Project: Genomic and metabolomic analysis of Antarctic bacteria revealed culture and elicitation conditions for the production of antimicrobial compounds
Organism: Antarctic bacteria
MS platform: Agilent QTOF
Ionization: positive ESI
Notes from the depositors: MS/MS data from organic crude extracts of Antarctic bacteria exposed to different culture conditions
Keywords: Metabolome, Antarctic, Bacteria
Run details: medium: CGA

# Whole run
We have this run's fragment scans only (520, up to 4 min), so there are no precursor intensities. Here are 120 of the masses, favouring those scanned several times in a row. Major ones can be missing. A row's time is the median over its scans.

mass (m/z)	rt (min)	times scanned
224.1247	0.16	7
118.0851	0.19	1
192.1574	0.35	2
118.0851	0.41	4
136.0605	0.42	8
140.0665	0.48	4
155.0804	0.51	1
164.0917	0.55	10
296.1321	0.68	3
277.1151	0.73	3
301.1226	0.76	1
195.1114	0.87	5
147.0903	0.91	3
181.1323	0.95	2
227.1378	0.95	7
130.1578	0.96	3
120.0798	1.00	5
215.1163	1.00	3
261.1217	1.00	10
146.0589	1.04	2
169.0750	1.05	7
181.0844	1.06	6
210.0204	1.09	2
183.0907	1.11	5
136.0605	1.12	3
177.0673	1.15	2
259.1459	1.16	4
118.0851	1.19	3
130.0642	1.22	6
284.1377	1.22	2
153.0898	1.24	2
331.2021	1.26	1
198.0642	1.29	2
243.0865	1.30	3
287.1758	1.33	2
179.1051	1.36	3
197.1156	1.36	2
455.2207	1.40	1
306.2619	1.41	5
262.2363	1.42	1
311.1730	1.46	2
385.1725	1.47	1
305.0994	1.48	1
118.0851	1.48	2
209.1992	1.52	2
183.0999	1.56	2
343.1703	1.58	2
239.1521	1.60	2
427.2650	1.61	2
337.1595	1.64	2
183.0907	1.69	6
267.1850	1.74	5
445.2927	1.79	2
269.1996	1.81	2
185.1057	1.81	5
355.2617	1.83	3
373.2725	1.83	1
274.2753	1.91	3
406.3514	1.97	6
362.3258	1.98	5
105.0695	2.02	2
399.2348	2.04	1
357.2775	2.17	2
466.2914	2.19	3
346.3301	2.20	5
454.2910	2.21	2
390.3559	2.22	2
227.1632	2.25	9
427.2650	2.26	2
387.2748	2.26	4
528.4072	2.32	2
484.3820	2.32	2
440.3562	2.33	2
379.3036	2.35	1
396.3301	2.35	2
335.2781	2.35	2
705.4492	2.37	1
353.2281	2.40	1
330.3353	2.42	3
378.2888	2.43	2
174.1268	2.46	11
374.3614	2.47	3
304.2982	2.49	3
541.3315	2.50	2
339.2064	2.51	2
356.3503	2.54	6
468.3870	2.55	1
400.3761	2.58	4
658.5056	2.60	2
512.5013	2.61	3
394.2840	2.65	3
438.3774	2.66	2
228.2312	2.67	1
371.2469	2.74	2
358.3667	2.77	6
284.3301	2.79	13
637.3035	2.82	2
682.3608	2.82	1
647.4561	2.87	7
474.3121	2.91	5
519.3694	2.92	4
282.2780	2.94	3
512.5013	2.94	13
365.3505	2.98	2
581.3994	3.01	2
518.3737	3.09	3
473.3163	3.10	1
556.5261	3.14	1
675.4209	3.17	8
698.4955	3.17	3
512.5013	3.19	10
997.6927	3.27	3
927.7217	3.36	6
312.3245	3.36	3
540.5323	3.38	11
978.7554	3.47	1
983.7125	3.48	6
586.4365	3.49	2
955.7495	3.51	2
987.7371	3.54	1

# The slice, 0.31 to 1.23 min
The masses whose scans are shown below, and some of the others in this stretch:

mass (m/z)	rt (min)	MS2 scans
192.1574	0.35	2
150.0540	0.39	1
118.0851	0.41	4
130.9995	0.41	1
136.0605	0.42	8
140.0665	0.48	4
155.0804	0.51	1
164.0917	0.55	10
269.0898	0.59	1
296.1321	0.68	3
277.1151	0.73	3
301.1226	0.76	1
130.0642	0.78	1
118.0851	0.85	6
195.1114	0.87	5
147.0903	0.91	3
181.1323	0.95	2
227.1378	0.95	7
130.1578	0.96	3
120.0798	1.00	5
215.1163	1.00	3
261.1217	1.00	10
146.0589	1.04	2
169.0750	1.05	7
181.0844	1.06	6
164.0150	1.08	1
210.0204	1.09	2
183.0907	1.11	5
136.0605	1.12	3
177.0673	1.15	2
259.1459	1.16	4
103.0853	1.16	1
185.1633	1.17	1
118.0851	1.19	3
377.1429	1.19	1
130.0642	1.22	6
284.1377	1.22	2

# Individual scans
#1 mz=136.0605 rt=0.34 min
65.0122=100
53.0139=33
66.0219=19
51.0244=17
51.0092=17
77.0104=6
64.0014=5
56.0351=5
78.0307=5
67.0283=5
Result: Composition C5H6N5+; not identified further. (p = 1.00).
Annotated peaks:
- 53.0139 C2HN2+ (loss of C3H5N3)
- 65.0122 C3HN2+ (loss of C2H5N3)
- 67.0283 C3H3N2+ (loss of C2H3N3)

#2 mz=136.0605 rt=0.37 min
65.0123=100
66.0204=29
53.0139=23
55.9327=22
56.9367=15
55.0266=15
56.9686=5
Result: Composition C5H6N5+; not identified further. (p = 1.00).
Annotated peaks:
- 53.0139 C2HN2+ (loss of C3H5N3)
- 65.0123 C3HN2+ (loss of C2H5N3)

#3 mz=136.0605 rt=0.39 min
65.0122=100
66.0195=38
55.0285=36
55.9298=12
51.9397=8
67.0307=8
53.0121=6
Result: Composition C5H6N5+; not identified further. (p = 1.00).
Annotated peaks:
- 53.0121 C2HN2+ (loss of C3H5N3)
- 55.0285 C2H3N2+ (loss of C3H3N3)
- 65.0122 C3HN2+ (loss of C2H5N3)

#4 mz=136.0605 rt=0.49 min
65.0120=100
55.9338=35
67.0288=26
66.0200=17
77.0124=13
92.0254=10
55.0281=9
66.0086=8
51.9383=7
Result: Composition C5H6N5+; not identified further. (p = 1.00).
Annotated peaks:
- 55.0281 C2H3N2+ (loss of C3H3N3)
- 65.0120 C3HN2+ (loss of C2H5N3)
- 67.0288 C3H3N2+ (loss of C2H3N3)
- 77.0124 C4HN2+ (loss of CH5N3)
- 92.0254 C4H2N3+ (loss of CH4N2)

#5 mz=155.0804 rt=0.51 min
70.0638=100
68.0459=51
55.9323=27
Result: Likely formula C7H10N2O2 ([M+H]+, ion C7H11N2O2+). (p = 0.97).
Chance of each structure for C7H10N2O2 [M+H]+:
- Cyclo-prolylglycine, O=C1NCC(=O)N2CCCC12 (30%)
- other (70%)
Annotated peaks:
- 70.0638 C4H8N+ (loss of C3H3NO2)

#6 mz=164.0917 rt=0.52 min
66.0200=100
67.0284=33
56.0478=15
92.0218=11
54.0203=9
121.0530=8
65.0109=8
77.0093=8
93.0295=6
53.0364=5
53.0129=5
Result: Likely formula C7H9N5 ([M+H]+, ion C7H10N5+). (p = 0.95).
Chance of each structure for C7H9N5 [M+H]+:
- 6-dimethylaminopurine, CN(C)c1ncnc2nc[nH]c12 (44%)
- N,N-dimethylpurin-4-amine, CN(C)C12N=CN=CC1=NC=N2 (5%)
- other (51%)
Annotated peaks:
- 53.0129 C2HN2+
- 56.0478 C3H6N+
- 67.0284 C3H3N2+ (loss of C4H7N3)

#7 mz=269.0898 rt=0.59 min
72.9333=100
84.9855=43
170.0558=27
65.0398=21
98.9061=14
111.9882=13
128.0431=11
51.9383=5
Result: Ion formula probably C13H14N2NaO3+. This ion alone may not settle the call. Much of the strong signal is not assigned to this ion.

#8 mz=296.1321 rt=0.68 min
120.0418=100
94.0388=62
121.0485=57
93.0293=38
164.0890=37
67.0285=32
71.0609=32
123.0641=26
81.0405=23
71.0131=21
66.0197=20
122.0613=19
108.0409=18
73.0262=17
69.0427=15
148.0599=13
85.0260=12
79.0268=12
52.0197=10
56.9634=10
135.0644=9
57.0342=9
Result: Likely N6,N6-Dimethyladenosine, CN(C)c1ncnc2c1ncn2C1OC(CO)C(O)C1O (C12H17N5O4, [M+H]+). (p = 0.75).
Chance of each structure for C12H17N5O4 [M+H]+:
- N6,N6-Dimethyladenosine, CN(C)c1ncnc2c1ncn2C1OC(CO)C(O)C1O (75%)
- other (25%)
Annotated peaks:
- 57.0342 C3H5O+
- 67.0285 C3H3N2+
- 71.0131 C3H3O2+
- 71.0609 C3H7N2+
- 94.0388 C4H4N3+
- 121.0485 C4H9O4+
- 123.0641 C4H11O4+
- 135.0644 C5H11O4+

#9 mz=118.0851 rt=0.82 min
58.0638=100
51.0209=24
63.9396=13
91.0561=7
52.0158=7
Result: Composition C5H12NO2+; not identified further. (p = 0.94).
Annotated peaks:
- 58.0638 C3H8N+ (loss of C2H4O2)

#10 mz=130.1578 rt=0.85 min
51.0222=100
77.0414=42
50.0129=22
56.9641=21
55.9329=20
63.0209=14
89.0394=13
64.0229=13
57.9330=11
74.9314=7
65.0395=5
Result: Ion formula probably C8H20N+. This scan alone may not settle the call. Much of the strong signal is not assigned to this ion.

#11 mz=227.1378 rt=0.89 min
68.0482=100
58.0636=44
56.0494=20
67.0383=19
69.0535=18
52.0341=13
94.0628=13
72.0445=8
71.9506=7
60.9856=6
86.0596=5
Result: Likely formula C11H18N2O3 ([M+H]+, ion C11H19N2O3+). (p = 0.95).
Chance of each structure for C11H18N2O3 [M+H]+:
- CC(C)CC1NC(=O)C2C(O)CCN2C1=O (10%)
- cyclo(L-Leu-L-4-Hyp), CC(C)CC1NC(=O)C2CC(O)CN2C1=O (9%)
- CCC(C)C1NC(=O)C2C(O)CCN2C1=O (6%)
- CCC(C)C1NC(=O)C2CC(O)CN2C1=O (4%)
- other (71%)
Annotated peaks:
- 56.0494 C3H6N+
- 58.0636 C3H8N+
- 68.0482 C4H6N+
- 72.0445 C3H6NO+
- 86.0596 C4H8NO+

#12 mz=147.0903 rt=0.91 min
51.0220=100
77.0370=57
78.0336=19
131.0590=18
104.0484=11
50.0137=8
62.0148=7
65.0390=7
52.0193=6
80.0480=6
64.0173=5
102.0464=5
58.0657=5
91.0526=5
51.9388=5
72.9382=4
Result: Likely Dimethylbenzimidazole, Cc1cc2nc[nH]c2cc1C (C9H10N2, [M+H]+). (p = 0.70).
Chance of each structure for C9H10N2 [M+H]+:
- Dimethylbenzimidazole, Cc1cc2nc[nH]c2cc1C (70%)
- other (30%)
Annotated peaks:
- 51.0220 C4H3+ (loss of C5H8N2)
- 52.0193 C3H2N+ (loss of C6H9N)
- 58.0657 C3H8N+ (loss of C6H3N)
- 64.0173 C4H2N+ (loss of C5H9N)
- 65.0390 C5H5+ (loss of C4H6N2)
- 77.0370 C6H5+ phenyl
- 78.0336 C5H4N+ (loss of C4H7N)
- 80.0480 C5H6N+ (loss of C4H5N)
- 91.0526 C7H7+ (loss of C2H4N2)
- 104.0484 C7H6N+ (loss of C2H5N)
- 131.0590 C8H7N2+ (loss of CH4)

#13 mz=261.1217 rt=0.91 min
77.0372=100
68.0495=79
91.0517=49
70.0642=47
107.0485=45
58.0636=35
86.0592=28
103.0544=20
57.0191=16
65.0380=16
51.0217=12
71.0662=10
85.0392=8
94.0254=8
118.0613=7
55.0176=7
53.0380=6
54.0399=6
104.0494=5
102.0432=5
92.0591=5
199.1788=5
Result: Likely formula C14H16N2O3 ([M+H]+, ion C14H17N2O3+). (p = 0.95). Class: Carboxylic acids and derivatives.
Chance of each structure for C14H16N2O3 [M+H]+:
- cyclo(Phe-4-Hyp), O=C1C(Cc2ccccc2)N=C(O)C2CC(O)CN12 (33%)
- cyclo(-L-Phe-D-6-Hyp), O=C1C(Cc2ccccc2)N=C(O)C2(O)CCCN12 (7%)
- CC12CCC(=O)N1C(Cc1ccccc1)C(=O)N2O (6%)
- O=C1NC(Cc2ccccc2)C(=O)N2CCC(O)C12 (5%)
- other (49%)
Annotated peaks:
- 51.0217 C4H3+
- 53.0380 C4H5+
- 55.0176 C3H3O+
- 58.0636 C3H8N+
- 65.0380 C5H5+
- 68.0495 C4H6N+
- 70.0642 C4H8N+
- 77.0372 C6H5+
- 85.0392 C3H5N2O+
- 86.0592 C4H8NO+
- 103.0544 C8H7+
- 104.0494 C7H6N+
- 107.0485 C7H7O+

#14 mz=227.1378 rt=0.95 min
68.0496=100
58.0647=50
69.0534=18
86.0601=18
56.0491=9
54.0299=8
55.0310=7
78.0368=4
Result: Likely formula C11H18N2O3 ([M+H]+, ion C11H19N2O3+). (p = 0.97).
Chance of each structure for C11H18N2O3 [M+H]+:
- CC(C)CC1NC(=O)C2C(O)CCN2C1=O (10%)
- cyclo(L-Leu-L-4-Hyp), CC(C)CC1NC(=O)C2CC(O)CN2C1=O (9%)
- CCC(C)C1NC(=O)C2C(O)CCN2C1=O (6%)
- CCC(C)C1NC(=O)C2CC(O)CN2C1=O (4%)
- other (71%)
Annotated peaks:
- 56.0491 C3H6N+
- 58.0647 C3H8N+
- 68.0496 C4H6N+
- 86.0601 C4H8NO+

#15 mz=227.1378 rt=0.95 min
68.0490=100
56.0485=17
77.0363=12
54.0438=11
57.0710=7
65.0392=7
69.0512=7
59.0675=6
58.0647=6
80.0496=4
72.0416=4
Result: Likely formula C11H18N2O3 ([M+H]+, ion C11H19N2O3+). (p = 0.93).
Chance of each structure for C11H18N2O3 [M+H]+:
- CC(C)CC1NC(=O)C2C(O)CCN2C1=O (10%)
- cyclo(L-Leu-L-4-Hyp), CC(C)CC1NC(=O)C2CC(O)CN2C1=O (9%)
- CCC(C)C1NC(=O)C2C(O)CCN2C1=O (6%)
- CCC(C)C1NC(=O)C2CC(O)CN2C1=O (4%)
- other (71%)
Annotated peaks:
- 56.0485 C3H6N+
- 57.0710 C4H9+
- 58.0647 C3H8N+
- 65.0392 C5H5+
- 68.0490 C4H6N+
- 80.0496 C5H6N+

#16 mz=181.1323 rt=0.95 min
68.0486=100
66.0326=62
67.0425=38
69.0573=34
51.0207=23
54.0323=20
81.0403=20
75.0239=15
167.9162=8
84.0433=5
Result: Likely formula C10H16N2O ([M+H]+, ion C10H17N2O+). (p = 0.72).
Annotated peaks:
- 54.0323 C3H4N+
- 66.0326 C4H4N+
- 68.0486 C4H6N+
- 84.0433 C4H6NO+ (loss of C6H11N)

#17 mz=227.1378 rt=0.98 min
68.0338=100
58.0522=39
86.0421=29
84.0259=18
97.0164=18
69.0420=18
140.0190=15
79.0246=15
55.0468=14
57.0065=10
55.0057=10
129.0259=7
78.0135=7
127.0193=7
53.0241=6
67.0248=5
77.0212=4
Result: Ion formula probably C11H19N2O3+. This scan alone may not settle the call.

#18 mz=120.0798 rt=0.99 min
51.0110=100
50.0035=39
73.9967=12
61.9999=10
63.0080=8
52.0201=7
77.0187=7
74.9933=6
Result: Composition C8H10N+; not identified further. (p = 0.99).
Annotated peaks:
- 50.0035 C3N+ (loss of C5H10)

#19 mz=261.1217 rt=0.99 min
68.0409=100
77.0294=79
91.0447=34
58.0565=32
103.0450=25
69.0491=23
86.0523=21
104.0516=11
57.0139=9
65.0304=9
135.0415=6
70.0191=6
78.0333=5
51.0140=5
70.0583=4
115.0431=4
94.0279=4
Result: Ion formula probably C14H17N2O3+. This scan alone may not settle the call. Much of the strong signal is not assigned to this ion.

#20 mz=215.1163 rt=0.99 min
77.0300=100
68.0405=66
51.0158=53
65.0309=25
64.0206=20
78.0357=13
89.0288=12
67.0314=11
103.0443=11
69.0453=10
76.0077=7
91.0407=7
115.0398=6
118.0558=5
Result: Ion formula probably C13H15N2O+. This scan alone may not settle the call. Much of the strong signal is not assigned to this ion.

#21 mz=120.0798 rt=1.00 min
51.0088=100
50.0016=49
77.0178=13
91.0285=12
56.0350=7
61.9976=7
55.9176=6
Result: Composition C8H10N+; not identified further. (p = 0.99).
Annotated peaks:
- 50.0016 C3N+ (loss of C5H10)

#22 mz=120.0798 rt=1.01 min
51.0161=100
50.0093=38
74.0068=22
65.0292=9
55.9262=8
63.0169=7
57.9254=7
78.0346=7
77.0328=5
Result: Ion formula probably C8H10N+. Much of the strong signal is not assigned to this ion.

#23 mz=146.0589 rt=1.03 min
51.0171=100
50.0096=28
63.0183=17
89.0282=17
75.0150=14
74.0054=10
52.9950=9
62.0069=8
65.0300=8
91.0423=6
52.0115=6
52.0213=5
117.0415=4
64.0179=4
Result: Composition C9H8NO+; not identified further. Much of the strong signal is not assigned to this ion.

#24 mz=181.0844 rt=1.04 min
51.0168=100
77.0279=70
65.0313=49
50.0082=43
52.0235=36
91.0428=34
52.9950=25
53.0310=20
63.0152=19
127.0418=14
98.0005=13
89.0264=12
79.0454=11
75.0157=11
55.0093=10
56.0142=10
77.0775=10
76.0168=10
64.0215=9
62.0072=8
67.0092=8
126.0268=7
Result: Ion formula probably C10H13O3+. Much of the strong signal is not assigned to this ion.

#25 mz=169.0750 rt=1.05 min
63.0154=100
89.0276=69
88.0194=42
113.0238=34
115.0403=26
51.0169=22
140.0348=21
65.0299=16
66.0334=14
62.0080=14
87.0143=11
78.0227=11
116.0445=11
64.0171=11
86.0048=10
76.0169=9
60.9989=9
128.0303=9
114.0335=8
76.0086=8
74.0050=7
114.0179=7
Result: Composition C11H9N2+; not identified further. This scan alone may not settle the call. Much of the strong signal is not assigned to this ion.

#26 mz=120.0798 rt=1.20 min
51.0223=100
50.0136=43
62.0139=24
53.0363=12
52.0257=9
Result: Composition C8H10N+; not identified further. (p = 1.00).
Annotated peaks:
- 51.0223 C4H3+ (loss of C4H7N)

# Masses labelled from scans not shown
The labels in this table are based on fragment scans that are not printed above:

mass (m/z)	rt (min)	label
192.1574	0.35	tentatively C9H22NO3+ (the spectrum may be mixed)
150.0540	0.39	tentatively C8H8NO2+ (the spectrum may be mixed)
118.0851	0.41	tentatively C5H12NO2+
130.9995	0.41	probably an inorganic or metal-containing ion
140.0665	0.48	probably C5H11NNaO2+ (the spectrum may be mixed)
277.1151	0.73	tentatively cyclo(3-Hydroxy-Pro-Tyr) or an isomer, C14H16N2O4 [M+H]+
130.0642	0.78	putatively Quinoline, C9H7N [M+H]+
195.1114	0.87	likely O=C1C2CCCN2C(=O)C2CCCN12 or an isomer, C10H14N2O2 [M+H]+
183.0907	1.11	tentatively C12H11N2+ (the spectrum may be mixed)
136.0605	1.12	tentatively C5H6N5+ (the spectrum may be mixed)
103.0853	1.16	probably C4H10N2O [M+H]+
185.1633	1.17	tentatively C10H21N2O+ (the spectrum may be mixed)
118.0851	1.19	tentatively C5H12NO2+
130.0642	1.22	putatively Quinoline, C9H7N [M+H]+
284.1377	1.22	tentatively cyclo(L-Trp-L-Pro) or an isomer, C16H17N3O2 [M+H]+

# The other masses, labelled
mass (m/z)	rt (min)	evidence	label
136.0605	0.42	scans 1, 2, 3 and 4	C5H6N5+
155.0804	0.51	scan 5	probably C7H10N2O2 [M+H]+
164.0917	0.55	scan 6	probably C7H9N5 [M+H]+
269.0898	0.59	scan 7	tentatively C13H14N2NaO3+ (the spectrum may be mixed)
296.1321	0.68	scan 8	likely N6,N6-Dimethyladenosine, C12H17N5O4 [M+H]+
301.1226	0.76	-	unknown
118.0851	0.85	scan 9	C5H12NO2+
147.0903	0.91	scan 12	likely Dimethylbenzimidazole, C9H10N2 [M+H]+
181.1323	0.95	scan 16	probably C10H16N2O [M+H]+
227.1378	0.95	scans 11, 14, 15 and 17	probably C11H18N2O3 [M+H]+
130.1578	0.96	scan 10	tentatively C8H20N+ (the spectrum may be mixed)
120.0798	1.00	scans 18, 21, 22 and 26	C8H10N+
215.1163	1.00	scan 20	tentatively C13H15N2O+ (the spectrum may be mixed)
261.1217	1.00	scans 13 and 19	probably C14H16N2O3 [M+H]+
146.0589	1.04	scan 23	probably C9H8NO+ (the spectrum may be mixed)
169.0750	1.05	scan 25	probably C11H9N2+ (the spectrum may be mixed)
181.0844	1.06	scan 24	tentatively C10H13O3+ (the spectrum may be mixed)
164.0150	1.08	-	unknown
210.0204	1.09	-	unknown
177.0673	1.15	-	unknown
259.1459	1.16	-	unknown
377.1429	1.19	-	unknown